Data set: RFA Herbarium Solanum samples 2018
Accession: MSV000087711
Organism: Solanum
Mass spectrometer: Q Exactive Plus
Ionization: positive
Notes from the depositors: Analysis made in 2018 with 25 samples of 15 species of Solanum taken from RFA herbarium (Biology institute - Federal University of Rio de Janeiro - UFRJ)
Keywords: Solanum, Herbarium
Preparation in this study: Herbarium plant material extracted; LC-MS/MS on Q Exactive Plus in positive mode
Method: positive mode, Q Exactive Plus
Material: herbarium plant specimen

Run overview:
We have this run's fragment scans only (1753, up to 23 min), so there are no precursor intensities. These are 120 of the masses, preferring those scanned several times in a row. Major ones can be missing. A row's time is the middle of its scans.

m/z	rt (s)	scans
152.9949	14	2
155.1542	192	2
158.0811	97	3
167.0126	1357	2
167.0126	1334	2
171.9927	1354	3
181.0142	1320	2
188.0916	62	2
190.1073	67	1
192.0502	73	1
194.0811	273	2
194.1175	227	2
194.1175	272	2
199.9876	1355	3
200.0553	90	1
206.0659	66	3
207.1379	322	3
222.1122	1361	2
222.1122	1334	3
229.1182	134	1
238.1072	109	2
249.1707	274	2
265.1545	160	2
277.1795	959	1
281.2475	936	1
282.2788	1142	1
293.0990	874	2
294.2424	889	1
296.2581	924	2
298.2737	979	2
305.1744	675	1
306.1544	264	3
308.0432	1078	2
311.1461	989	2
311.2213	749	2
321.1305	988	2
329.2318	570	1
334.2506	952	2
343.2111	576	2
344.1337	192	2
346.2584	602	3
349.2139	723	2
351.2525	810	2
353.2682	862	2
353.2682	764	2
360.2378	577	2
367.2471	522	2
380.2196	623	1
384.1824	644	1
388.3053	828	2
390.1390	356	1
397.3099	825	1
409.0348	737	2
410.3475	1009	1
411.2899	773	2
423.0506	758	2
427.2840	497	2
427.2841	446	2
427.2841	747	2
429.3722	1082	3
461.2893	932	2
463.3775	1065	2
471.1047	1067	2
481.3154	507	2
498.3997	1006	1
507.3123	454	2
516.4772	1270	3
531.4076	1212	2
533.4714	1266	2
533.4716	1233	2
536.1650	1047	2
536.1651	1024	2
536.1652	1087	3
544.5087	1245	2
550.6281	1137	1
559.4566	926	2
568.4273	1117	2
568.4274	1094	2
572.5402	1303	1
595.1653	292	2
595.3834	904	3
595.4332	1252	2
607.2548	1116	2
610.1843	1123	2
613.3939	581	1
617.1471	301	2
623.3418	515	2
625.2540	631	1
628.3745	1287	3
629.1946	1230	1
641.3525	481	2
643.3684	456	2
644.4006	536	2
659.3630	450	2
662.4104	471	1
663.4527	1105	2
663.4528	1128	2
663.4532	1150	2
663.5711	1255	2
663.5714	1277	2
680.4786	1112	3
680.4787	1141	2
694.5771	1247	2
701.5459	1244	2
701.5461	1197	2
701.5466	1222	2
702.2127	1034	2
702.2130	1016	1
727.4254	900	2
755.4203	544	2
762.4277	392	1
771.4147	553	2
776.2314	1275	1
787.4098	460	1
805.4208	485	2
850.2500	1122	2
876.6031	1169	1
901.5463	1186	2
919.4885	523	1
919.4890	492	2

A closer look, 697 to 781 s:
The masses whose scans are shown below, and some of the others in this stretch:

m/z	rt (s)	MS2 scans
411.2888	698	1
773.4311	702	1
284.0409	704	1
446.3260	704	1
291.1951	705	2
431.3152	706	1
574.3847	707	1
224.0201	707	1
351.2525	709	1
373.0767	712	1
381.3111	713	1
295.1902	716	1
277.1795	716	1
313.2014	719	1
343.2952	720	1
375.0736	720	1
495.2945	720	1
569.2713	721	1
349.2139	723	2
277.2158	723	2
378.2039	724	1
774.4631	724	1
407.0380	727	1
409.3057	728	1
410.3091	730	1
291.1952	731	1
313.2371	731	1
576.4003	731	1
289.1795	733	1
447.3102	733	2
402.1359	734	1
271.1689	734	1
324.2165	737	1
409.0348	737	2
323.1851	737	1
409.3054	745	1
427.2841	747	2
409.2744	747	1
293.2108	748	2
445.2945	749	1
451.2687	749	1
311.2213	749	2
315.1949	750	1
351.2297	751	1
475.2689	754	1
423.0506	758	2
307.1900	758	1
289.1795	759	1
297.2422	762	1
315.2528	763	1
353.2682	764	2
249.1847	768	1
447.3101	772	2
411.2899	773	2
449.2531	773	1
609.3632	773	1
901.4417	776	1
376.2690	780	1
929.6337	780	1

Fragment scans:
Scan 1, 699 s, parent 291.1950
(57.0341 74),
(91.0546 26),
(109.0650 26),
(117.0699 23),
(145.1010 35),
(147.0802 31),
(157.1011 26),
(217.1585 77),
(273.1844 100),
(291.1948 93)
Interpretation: Composition C18H27O3+; not identified further. Estimated probability 1.00.
Peaks: m/z 291.1948 precursor; m/z 273.1844 C18H25O2+ loss of H2O; m/z 217.1585 C15H21O+ loss of C3H6O2; m/z 157.1011 C12H13+; m/z 147.0802 C10H11O+; m/z 145.1010 C11H13+; m/z 117.0699 C9H9+; m/z 109.0650 C7H9O+; m/z 91.0546 C7H7+; m/z 57.0341 C3H5O+

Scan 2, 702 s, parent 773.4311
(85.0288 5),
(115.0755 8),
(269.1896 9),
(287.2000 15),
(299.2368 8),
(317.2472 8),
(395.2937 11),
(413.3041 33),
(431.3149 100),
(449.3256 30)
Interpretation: Likely formula C39H64O15 ([M+H]+, ion C39H65O15+). Estimated probability 0.82. Class: Steroids and steroid derivatives.
Ranked candidates for C39H64O15 [M+H]+: CC(CCC1(O)OC2CC3C4CC(=O)C5CC(OC6OC(CO)C(O)C(O)C6O)CCC5(C)C4CCC3(C)C2C1C)COC1OC(CO)C(O)C(O)C1O, p=0.13; not listed, p=0.87
Peaks: m/z 449.3256 C27H45O5+; m/z 431.3149 C27H43O4+; m/z 413.3041 C27H41O3+; m/z 395.2937 C27H39O2+; m/z 317.2472 C21H33O2+; m/z 299.2368 C21H31O+; m/z 287.2000 C19H27O2+; m/z 269.1896 C19H25O+; m/z 115.0755 C6H11O2+; m/z 85.0288 C4H5O2+

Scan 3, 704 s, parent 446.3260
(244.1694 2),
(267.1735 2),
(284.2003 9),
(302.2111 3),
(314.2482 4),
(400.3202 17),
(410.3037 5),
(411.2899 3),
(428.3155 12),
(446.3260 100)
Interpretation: Composition C27H44NO4+; not identified further. Estimated probability 0.99.
Peaks: m/z 446.3260 precursor; m/z 428.3155 C27H42NO3+ loss of H2O; m/z 411.2899 C27H39O3+ loss of H2O + NH3; m/z 410.3037 C27H40NO2+ loss of 2 H2O; m/z 400.3202 C26H42NO2+ loss of CH2O2; m/z 314.2482 C21H32NO+; m/z 302.2111 C19H28NO2+; m/z 284.2003 C19H26NO+; m/z 244.1694 C16H22NO+

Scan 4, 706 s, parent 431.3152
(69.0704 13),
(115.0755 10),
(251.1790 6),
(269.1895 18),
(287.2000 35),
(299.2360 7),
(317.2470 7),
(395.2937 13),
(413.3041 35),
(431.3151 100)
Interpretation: Composition C27H43O4+; not identified further. Estimated probability 1.00.
Peaks: m/z 431.3151 precursor; m/z 413.3041 C27H41O3+ loss of H2O; m/z 395.2937 C27H39O2+ loss of 2 H2O; m/z 317.2470 C21H33O2+; m/z 299.2360 C21H31O+; m/z 287.2000 C19H27O2+; m/z 269.1895 C19H25O+; m/z 115.0755 C6H11O2+; m/z 69.0704 C5H9+

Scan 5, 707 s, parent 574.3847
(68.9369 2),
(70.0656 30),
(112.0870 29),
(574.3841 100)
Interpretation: Small ions: 112.0870 C5H10N3+, 70.0656 C4H8N+. Often a marker: 70.0656 (proline immonium); isomers are possible. Formula candidates: C32H52N3O6+, score 0.44. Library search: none.

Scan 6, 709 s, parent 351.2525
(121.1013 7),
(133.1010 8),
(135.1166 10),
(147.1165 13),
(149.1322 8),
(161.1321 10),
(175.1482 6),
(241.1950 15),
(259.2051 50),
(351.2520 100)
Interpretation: Composition C21H35O4+; not identified further. Estimated probability 1.00.
Peaks: m/z 351.2520 precursor; m/z 259.2051 C18H27O+ loss of C3H8O3; m/z 241.1950 C18H25+; m/z 175.1482 C13H19+; m/z 161.1321 C12H17+; m/z 149.1322 C11H17+; m/z 147.1165 C11H15+; m/z 135.1166 C10H15+; m/z 133.1010 C10H13+; m/z 121.1013 C9H13+

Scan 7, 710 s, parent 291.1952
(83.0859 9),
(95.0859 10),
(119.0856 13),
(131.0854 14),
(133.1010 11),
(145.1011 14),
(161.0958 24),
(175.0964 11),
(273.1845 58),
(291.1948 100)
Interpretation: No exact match. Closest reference: FA 18:2;O3 ([M+H-2H2O]+ 293.2111), shifted by -2.0157 (-H2). That gives C18H27O3+. The scaffold is a hypothesis.
Peaks: m/z 291.1948 precursor; m/z 273.1845 C18H25O2+ loss of H2O; m/z 161.0958 C11H13O+; m/z 145.1011 C11H13+; m/z 133.1010 C10H13+; m/z 131.0854 C10H11+; m/z 119.0856 C9H11+; m/z 95.0859 C7H11+; m/z 83.0859 C6H11+

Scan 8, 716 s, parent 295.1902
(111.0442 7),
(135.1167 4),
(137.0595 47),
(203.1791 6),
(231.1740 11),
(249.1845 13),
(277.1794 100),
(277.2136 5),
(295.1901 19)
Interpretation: Likely formula C17H26O4 ([M+H]+, ion C17H27O4+). Estimated probability 0.83.
Peaks: m/z 295.1901 precursor; m/z 277.1794 C17H25O3+ loss of H2O; m/z 249.1845 C16H25O2+ loss of CH2O2; m/z 231.1740 C16H23O+ loss of CH2O2 + H2O; m/z 203.1791 C15H23+ loss of C2H4O4; m/z 137.0595 C8H9O2+; m/z 135.1167 C10H15+; m/z 111.0442 C6H7O2+

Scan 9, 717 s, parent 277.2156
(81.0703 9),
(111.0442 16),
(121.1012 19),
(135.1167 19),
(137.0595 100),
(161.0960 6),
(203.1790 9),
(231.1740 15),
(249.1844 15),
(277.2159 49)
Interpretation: Composition C18H29O2+; not identified further. Estimated probability 1.00. Class: Fatty Acyls.
Peaks: m/z 277.2159 precursor; m/z 249.1844 C16H25O2+ loss of C2H4; m/z 231.1740 C16H23O+ loss of C2H6O; m/z 203.1790 C15H23+ loss of C3H6O2; m/z 161.0960 C11H13O+; m/z 137.0595 C8H9O2+; m/z 135.1167 C10H15+; m/z 121.1012 C9H13+; m/z 111.0442 C6H7O2+; m/z 81.0703 C6H9+

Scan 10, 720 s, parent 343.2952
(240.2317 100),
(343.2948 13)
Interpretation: Composition C19H39N2O3+; not identified further. Estimated probability 1.00. Class: Carboxylic acids and derivatives.
Peaks: m/z 343.2948 precursor; m/z 240.2317 C15H30NO+

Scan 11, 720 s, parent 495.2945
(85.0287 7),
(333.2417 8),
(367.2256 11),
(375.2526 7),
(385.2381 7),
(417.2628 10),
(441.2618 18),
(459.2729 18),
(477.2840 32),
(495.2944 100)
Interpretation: Best ion formula, uncertain: C27H43O8+. Estimated probability 0.63.
Peaks: m/z 495.2944 precursor; m/z 477.2840 C27H41O7+ loss of H2O; m/z 459.2729 C27H39O6+ loss of 2 H2O; m/z 441.2618 C27H37O5+ loss of 3 H2O; m/z 417.2628 C25H37O5+ loss of C2H6O3; m/z 385.2381 C24H33O4+; m/z 375.2526 C23H35O4+; m/z 367.2256 C24H31O3+; m/z 333.2417 C21H33O3+; m/z 85.0287 C4H5O2+

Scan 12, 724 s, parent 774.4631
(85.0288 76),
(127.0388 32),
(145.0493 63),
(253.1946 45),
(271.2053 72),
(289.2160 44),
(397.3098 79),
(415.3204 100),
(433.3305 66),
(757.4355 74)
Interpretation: Likely formula C39H64O14 ([M+NH4]+, ion C39H68NO14+). Estimated probability 0.97. Class: Steroids and steroid derivatives.
Peaks: m/z 757.4355 C39H65O14+ loss of NH3; m/z 433.3305 C27H45O4+; m/z 415.3204 C27H43O3+; m/z 397.3098 C27H41O2+; m/z 289.2160 C19H29O2+; m/z 271.2053 C19H27O+; m/z 253.1946 C19H25+; m/z 145.0493 C6H9O4+; m/z 127.0388 C6H7O3+; m/z 85.0288 C4H5O2+

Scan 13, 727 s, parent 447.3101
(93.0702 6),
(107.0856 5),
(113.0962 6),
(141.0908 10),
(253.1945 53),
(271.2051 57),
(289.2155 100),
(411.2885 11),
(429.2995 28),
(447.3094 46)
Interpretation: Composition C27H43O5+; not identified further. Estimated probability 1.00.
Peaks: m/z 447.3094 precursor; m/z 429.2995 C27H41O4+ loss of H2O; m/z 411.2885 C27H39O3+ loss of 2 H2O; m/z 289.2155 C19H29O2+; m/z 271.2051 C19H27O+; m/z 253.1945 C19H25+; m/z 141.0908 C8H13O2+; m/z 113.0962 C7H13O+; m/z 107.0856 C8H11+; m/z 93.0702 C7H9+

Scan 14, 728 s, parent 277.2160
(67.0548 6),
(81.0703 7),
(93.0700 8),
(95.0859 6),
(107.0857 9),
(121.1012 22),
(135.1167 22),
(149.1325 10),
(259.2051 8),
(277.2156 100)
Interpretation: Composition C18H29O2+; not identified further. Estimated probability 1.00.
Peaks: m/z 277.2156 precursor; m/z 259.2051 C18H27O+ loss of H2O; m/z 149.1325 C11H17+; m/z 135.1167 C10H15+; m/z 121.1012 C9H13+; m/z 107.0857 C8H11+; m/z 95.0859 C7H11+; m/z 93.0700 C7H9+; m/z 81.0703 C6H9+; m/z 67.0548 C5H7+

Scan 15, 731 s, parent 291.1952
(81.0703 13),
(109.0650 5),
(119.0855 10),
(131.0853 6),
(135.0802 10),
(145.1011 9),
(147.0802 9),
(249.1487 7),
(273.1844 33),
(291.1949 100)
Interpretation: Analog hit: FA 18:2;O3 | [M+H-2H2O]+ | delta -2.0157 | -H2. That gives C18H27O3+. The link is tentative.
Peaks: m/z 291.1949 precursor; m/z 273.1844 C18H25O2+ loss of H2O; m/z 147.0802 C10H11O+; m/z 145.1011 C11H13+; m/z 135.0802 C9H11O+; m/z 131.0853 C10H11+; m/z 119.0855 C9H11+; m/z 109.0650 C7H9O+; m/z 81.0703 C6H9+

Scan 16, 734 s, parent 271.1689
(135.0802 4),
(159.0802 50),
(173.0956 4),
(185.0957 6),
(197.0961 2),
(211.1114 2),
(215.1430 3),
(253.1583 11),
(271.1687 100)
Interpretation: Composition C18H23O2+; not identified further. Estimated probability 1.00.
Peaks: m/z 271.1687 precursor; m/z 253.1583 C18H21O+ loss of H2O; m/z 215.1430 C15H19O+ loss of C3H4O; m/z 211.1114 C15H15O+ loss of C3H8O; m/z 197.0961 C14H13O+ loss of C4H10O; m/z 185.0957 C13H13O+ loss of C5H10O; m/z 173.0956 C12H13O+ loss of C6H10O; m/z 159.0802 C11H11O+; m/z 135.0802 C9H11O+

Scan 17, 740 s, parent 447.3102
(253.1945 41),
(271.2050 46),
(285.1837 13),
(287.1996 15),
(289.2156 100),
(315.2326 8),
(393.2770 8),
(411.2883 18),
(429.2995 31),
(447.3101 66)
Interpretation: Composition C27H43O5+; not identified further. Estimated probability 1.00.
Peaks: m/z 447.3101 precursor; m/z 429.2995 C27H41O4+ loss of H2O; m/z 411.2883 C27H39O3+ loss of 2 H2O; m/z 315.2326 C21H31O2+; m/z 289.2156 C19H29O2+; m/z 287.1996 C19H27O2+; m/z 271.2050 C19H27O+; m/z 253.1945 C19H25+

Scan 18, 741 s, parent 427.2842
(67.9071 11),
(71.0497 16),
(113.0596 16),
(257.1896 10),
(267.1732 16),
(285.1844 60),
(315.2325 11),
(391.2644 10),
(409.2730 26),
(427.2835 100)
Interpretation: Composition C27H39O4+; not identified further. Estimated probability 1.00.
Peaks: m/z 427.2835 precursor; m/z 409.2730 C27H37O3+ loss of H2O; m/z 315.2325 C21H31O2+; m/z 285.1844 C19H25O2+; m/z 267.1732 C19H23O+; m/z 257.1896 C18H25O+; m/z 113.0596 C6H9O2+; m/z 71.0497 C4H7O+

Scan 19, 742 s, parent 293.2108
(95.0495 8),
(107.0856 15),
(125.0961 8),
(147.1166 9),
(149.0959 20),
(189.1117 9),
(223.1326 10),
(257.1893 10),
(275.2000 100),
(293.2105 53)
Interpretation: Composition C18H29O3+; not identified further. Estimated probability 1.00.
Peaks: m/z 293.2105 precursor; m/z 275.2000 C18H27O2+ loss of H2O; m/z 257.1893 C18H25O+ loss of 2 H2O; m/z 223.1326 C13H19O3+ loss of C5H10; m/z 149.0959 C10H13O+; m/z 147.1166 C11H15+; m/z 125.0961 C8H13O+; m/z 107.0856 C8H11+; m/z 95.0495 C6H7O+

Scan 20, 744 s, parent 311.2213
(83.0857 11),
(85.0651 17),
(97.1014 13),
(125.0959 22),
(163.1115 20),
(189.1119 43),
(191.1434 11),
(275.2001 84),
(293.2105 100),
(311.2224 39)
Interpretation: Composition C18H31O4+; not identified further. Estimated probability 1.00. Class: Fatty Acyls.
Peaks: m/z 311.2224 precursor; m/z 293.2105 C18H29O3+ loss of H2O; m/z 275.2001 C18H27O2+ loss of 2 H2O; m/z 191.1434 C13H19O+; m/z 189.1119 C9H17O4+; m/z 163.1115 C11H15O+; m/z 125.0959 C8H13O+; m/z 97.1014 C7H13+; m/z 85.0651 C5H9O+; m/z 83.0857 C6H11+

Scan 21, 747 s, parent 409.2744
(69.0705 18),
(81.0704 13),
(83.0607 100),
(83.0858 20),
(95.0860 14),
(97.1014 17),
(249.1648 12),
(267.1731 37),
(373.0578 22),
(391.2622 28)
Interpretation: Small ions: 97.1014 C7H13+, 95.0860 C7H11+, 83.0858 C6H11+, 83.0607 C4H7N2+. No confident formula. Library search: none.

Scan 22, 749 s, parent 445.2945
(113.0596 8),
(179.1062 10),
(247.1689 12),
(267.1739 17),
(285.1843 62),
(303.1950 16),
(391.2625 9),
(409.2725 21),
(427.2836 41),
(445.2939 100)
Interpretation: Composition C27H41O5+; not identified further. Estimated probability 1.00.
Peaks: m/z 445.2939 precursor; m/z 427.2836 C27H39O4+ loss of H2O; m/z 409.2725 C27H37O3+ loss of 2 H2O; m/z 391.2625 C27H35O2+ loss of 3 H2O; m/z 303.1950 C19H27O3+; m/z 285.1843 C19H25O2+; m/z 267.1739 C19H23O+; m/z 247.1689 C16H23O2+; m/z 179.1062 C11H15O2+; m/z 113.0596 C6H9O2+

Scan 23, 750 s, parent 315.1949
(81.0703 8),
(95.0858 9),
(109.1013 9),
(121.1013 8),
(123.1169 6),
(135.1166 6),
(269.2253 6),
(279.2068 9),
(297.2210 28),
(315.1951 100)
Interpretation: Best ion formula, uncertain: C20H27O3+. Estimated probability 0.80.
Peaks: m/z 315.1951 precursor; m/z 135.1166 C10H15+; m/z 123.1169 C9H15+; m/z 121.1013 C9H13+; m/z 109.1013 C8H13+; m/z 95.0858 C7H11+; m/z 81.0703 C6H9+

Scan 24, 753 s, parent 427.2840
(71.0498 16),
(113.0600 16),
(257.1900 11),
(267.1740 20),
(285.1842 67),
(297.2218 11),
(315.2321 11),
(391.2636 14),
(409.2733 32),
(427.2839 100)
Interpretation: Composition C27H39O4+; not identified further. Estimated probability 1.00.
Peaks: m/z 427.2839 precursor; m/z 409.2733 C27H37O3+ loss of H2O; m/z 391.2636 C27H35O2+ loss of 2 H2O; m/z 315.2321 C21H31O2+; m/z 297.2218 C21H29O+; m/z 285.1842 C19H25O2+; m/z 267.1740 C19H23O+; m/z 257.1900 C18H25O+; m/z 113.0600 C6H9O2+; m/z 71.0498 C4H7O+

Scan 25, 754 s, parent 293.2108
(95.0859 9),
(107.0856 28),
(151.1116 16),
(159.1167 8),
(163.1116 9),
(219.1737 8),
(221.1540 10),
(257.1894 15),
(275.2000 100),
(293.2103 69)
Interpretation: Composition C18H29O3+; not identified further. Estimated probability 0.99.
Peaks: m/z 293.2103 precursor; m/z 275.2000 C18H27O2+ loss of H2O; m/z 257.1894 C18H25O+ loss of 2 H2O; m/z 221.1540 C14H21O2+ loss of C4H8O; m/z 219.1737 C15H23O+ loss of C3H6O2; m/z 163.1116 C11H15O+; m/z 159.1167 C12H15+; m/z 151.1116 C10H15O+; m/z 107.0856 C8H11+; m/z 95.0859 C7H11+

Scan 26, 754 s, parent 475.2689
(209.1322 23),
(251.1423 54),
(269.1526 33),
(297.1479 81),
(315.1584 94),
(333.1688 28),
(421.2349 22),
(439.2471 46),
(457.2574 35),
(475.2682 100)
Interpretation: Composition C27H39O7+; not identified further. Estimated probability 0.97.
Peaks: m/z 475.2682 precursor; m/z 457.2574 C27H37O6+ loss of H2O; m/z 439.2471 C27H35O5+ loss of 2 H2O; m/z 333.1688 C19H25O5+; m/z 315.1584 C19H23O4+; m/z 297.1479 C19H21O3+; m/z 269.1526 C18H21O2+; m/z 251.1423 C18H19O+; m/z 209.1322 C16H17+

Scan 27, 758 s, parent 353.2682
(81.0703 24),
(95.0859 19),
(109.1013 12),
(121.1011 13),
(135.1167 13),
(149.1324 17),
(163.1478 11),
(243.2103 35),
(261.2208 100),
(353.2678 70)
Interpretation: [M+H]+ of MG 18:3, C21H36O4. Estimated probability 0.92.
Peaks: m/z 353.2678 precursor; m/z 261.2208 C18H29O+ loss of C3H8O3; m/z 243.2103 C18H27+; m/z 163.1478 C12H19+; m/z 149.1324 C11H17+; m/z 135.1167 C10H15+; m/z 121.1011 C9H13+; m/z 109.1013 C8H13+; m/z 95.0859 C7H11+; m/z 81.0703 C6H9+

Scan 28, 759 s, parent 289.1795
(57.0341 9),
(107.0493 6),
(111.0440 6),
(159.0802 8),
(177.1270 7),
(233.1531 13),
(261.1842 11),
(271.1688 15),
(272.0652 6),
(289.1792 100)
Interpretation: Composition C18H25O3+; not identified further. Estimated probability 0.99.
Peaks: m/z 289.1792 precursor; m/z 271.1688 C18H23O2+ loss of H2O; m/z 261.1842 C17H25O2+ loss of CO; m/z 233.1531 C15H21O2+ loss of C3H4O; m/z 177.1270 C12H17O+; m/z 159.0802 C11H11O+; m/z 111.0440 C6H7O2+; m/z 107.0493 C7H7O+; m/z 57.0341 C3H5O+

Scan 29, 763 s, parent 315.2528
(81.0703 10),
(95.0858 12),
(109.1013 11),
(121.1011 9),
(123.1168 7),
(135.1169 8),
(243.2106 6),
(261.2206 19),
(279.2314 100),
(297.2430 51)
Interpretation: Composition C18H35O4+; not identified further. Estimated probability 1.00.
Peaks: m/z 297.2430 C18H33O3+ loss of H2O; m/z 279.2314 C18H31O2+ loss of 2 H2O; m/z 261.2206 C18H29O+ loss of 3 H2O; m/z 243.2106 C18H27+; m/z 135.1169 C10H15+; m/z 123.1168 C9H15+; m/z 121.1011 C9H13+; m/z 109.1013 C8H13+; m/z 95.0858 C7H11+; m/z 81.0703 C6H9+

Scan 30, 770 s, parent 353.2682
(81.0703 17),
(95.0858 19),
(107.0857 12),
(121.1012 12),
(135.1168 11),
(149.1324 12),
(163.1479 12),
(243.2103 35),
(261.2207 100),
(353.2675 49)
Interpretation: Likely formula C21H36O4 ([M+H]+, ion C21H37O4+). Estimated probability 0.98. Class: Fatty Acyls.
Peaks: m/z 353.2675 precursor; m/z 261.2207 C18H29O+ loss of C3H8O3; m/z 243.2103 C18H27+; m/z 163.1479 C12H19+; m/z 149.1324 C11H17+; m/z 135.1168 C10H15+; m/z 121.1012 C9H13+; m/z 107.0857 C8H11+; m/z 95.0858 C7H11+; m/z 81.0703 C6H9+

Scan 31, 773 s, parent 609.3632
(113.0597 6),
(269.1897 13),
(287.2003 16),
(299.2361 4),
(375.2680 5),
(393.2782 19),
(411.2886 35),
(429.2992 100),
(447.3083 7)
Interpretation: Likely formula C33H52O10 ([M+H]+, ion C33H53O10+). Estimated probability 0.81.
Ranked candidates for C33H52O10 [M+H]+: CC1C2(CCC(CO)CO2)OC2CC3C4CC=C5CC(OC6OC(CO)C(O)C(O)C6O)CCC5(C)C4CCC3(C)C21O, p=0.13; CC1C2C(CC3C4CC=C5CC(O)CCC5(C)C4C(O)CC32C)OC12CCC(C)(COC1OC(CO)C(O)C(O)C1O)O2, p=0.04; not listed, p=0.83
Peaks: m/z 429.2992 C27H41O4+; m/z 411.2886 C27H39O3+; m/z 299.2361 C21H31O+; m/z 287.2003 C19H27O2+; m/z 269.1897 C19H25O+; m/z 113.0597 C6H9O2+

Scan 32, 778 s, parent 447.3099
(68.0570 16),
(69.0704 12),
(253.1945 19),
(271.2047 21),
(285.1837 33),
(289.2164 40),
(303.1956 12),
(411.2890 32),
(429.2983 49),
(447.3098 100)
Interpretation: Composition C27H43O5+; not identified further. Estimated probability 0.99.
Ranked candidates for C27H42O5 [M+H]+: CC1CCC2(OC1)OC1CC3C4CCC5CC(O)CCC5(C)C4CC(=O)C3(C)C1(O)C2C, p=0.21; not listed, p=0.79
Peaks: m/z 447.3098 precursor; m/z 429.2983 C27H41O4+ loss of H2O; m/z 411.2890 C27H39O3+ loss of 2 H2O; m/z 303.1956 C19H27O3+; m/z 289.2164 C19H29O2+; m/z 285.1837 C19H25O2+; m/z 271.2047 C19H27O+; m/z 253.1945 C19H25+; m/z 69.0704 C5H9+

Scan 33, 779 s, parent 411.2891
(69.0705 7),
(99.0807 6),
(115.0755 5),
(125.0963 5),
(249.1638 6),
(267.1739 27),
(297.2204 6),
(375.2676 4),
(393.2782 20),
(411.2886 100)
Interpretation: Composition C27H39O3+; not identified further. Estimated probability 1.00.
Peaks: m/z 411.2886 precursor; m/z 393.2782 C27H37O2+ loss of H2O; m/z 375.2676 C27H35O+ loss of 2 H2O; m/z 297.2204 C21H29O+; m/z 267.1739 C19H23O+; m/z 249.1638 C19H21+; m/z 125.0963 C8H13O+; m/z 115.0755 C6H11O2+; m/z 99.0807 C6H11O+; m/z 69.0705 C5H9+

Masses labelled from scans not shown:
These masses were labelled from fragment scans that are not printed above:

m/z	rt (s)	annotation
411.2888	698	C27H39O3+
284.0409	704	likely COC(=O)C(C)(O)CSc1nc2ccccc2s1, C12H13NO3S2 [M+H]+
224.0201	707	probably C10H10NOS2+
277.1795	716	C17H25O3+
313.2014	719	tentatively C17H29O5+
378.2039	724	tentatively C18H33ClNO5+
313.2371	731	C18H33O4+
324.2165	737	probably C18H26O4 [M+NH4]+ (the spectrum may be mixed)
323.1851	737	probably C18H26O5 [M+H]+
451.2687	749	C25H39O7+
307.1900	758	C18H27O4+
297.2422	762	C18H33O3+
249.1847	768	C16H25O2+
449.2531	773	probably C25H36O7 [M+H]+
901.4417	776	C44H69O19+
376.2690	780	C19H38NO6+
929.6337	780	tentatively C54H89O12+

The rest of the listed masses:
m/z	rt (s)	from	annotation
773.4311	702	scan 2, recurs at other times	probably C39H64O15 [M+H]+ (perhaps background, or a peak's tail)
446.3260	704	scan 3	C27H44NO4+
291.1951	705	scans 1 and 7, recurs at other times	C18H27O3+ (perhaps background, or a peak's tail)
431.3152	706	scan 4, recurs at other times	C27H43O4+ (perhaps background, or a peak's tail)
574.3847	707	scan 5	no label
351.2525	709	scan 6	C21H35O4+
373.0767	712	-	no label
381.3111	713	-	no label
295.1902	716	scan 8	probably C17H26O4 [M+H]+
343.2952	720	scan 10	C19H39N2O3+
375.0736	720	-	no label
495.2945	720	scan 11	tentatively C27H43O8+
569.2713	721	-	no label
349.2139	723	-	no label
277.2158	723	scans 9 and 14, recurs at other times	C18H29O2+ (perhaps background, or a peak's tail)
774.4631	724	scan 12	probably C39H64O14 [M+NH4]+
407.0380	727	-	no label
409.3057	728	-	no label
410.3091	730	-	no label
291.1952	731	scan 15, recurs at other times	C18H27O3+ (perhaps background, or a peak's tail)
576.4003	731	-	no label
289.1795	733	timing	probably [M+H-H2O]+ of the molecule that gives 324.2165 (C18H26O4)
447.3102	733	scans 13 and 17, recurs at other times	C27H43O5+ (perhaps background, or a peak's tail)
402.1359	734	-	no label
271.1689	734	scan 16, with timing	probably [M+H-2H2O]+ of the molecule that gives 324.2165 (C18H26O4)
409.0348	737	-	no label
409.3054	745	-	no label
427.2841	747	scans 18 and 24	C27H39O4+
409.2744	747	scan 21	no label
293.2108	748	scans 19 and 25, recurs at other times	C18H29O3+ (perhaps background, or a peak's tail)
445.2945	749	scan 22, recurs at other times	C27H41O5+ (perhaps background, or a peak's tail)
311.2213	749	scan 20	C18H31O4+
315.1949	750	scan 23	tentatively C20H27O3+
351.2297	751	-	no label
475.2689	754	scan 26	C27H39O7+
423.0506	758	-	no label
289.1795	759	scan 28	C18H25O3+
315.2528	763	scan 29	C18H35O4+
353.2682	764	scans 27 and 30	MG 18:3, C21H36O4 [M+H]+
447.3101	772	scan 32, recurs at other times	C27H43O5+ (perhaps background, or a peak's tail)
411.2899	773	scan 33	C27H39O3+
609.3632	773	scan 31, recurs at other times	probably C33H52O10 [M+H]+ (perhaps background, or a peak's tail)

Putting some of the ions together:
- At 737 s, 3 masses probably come from one molecule, C18H26O4: 324.2165 [M+NH4]+, 289.1795 [M+H-H2O]+ and 271.1689 [M+H-2H2O]+.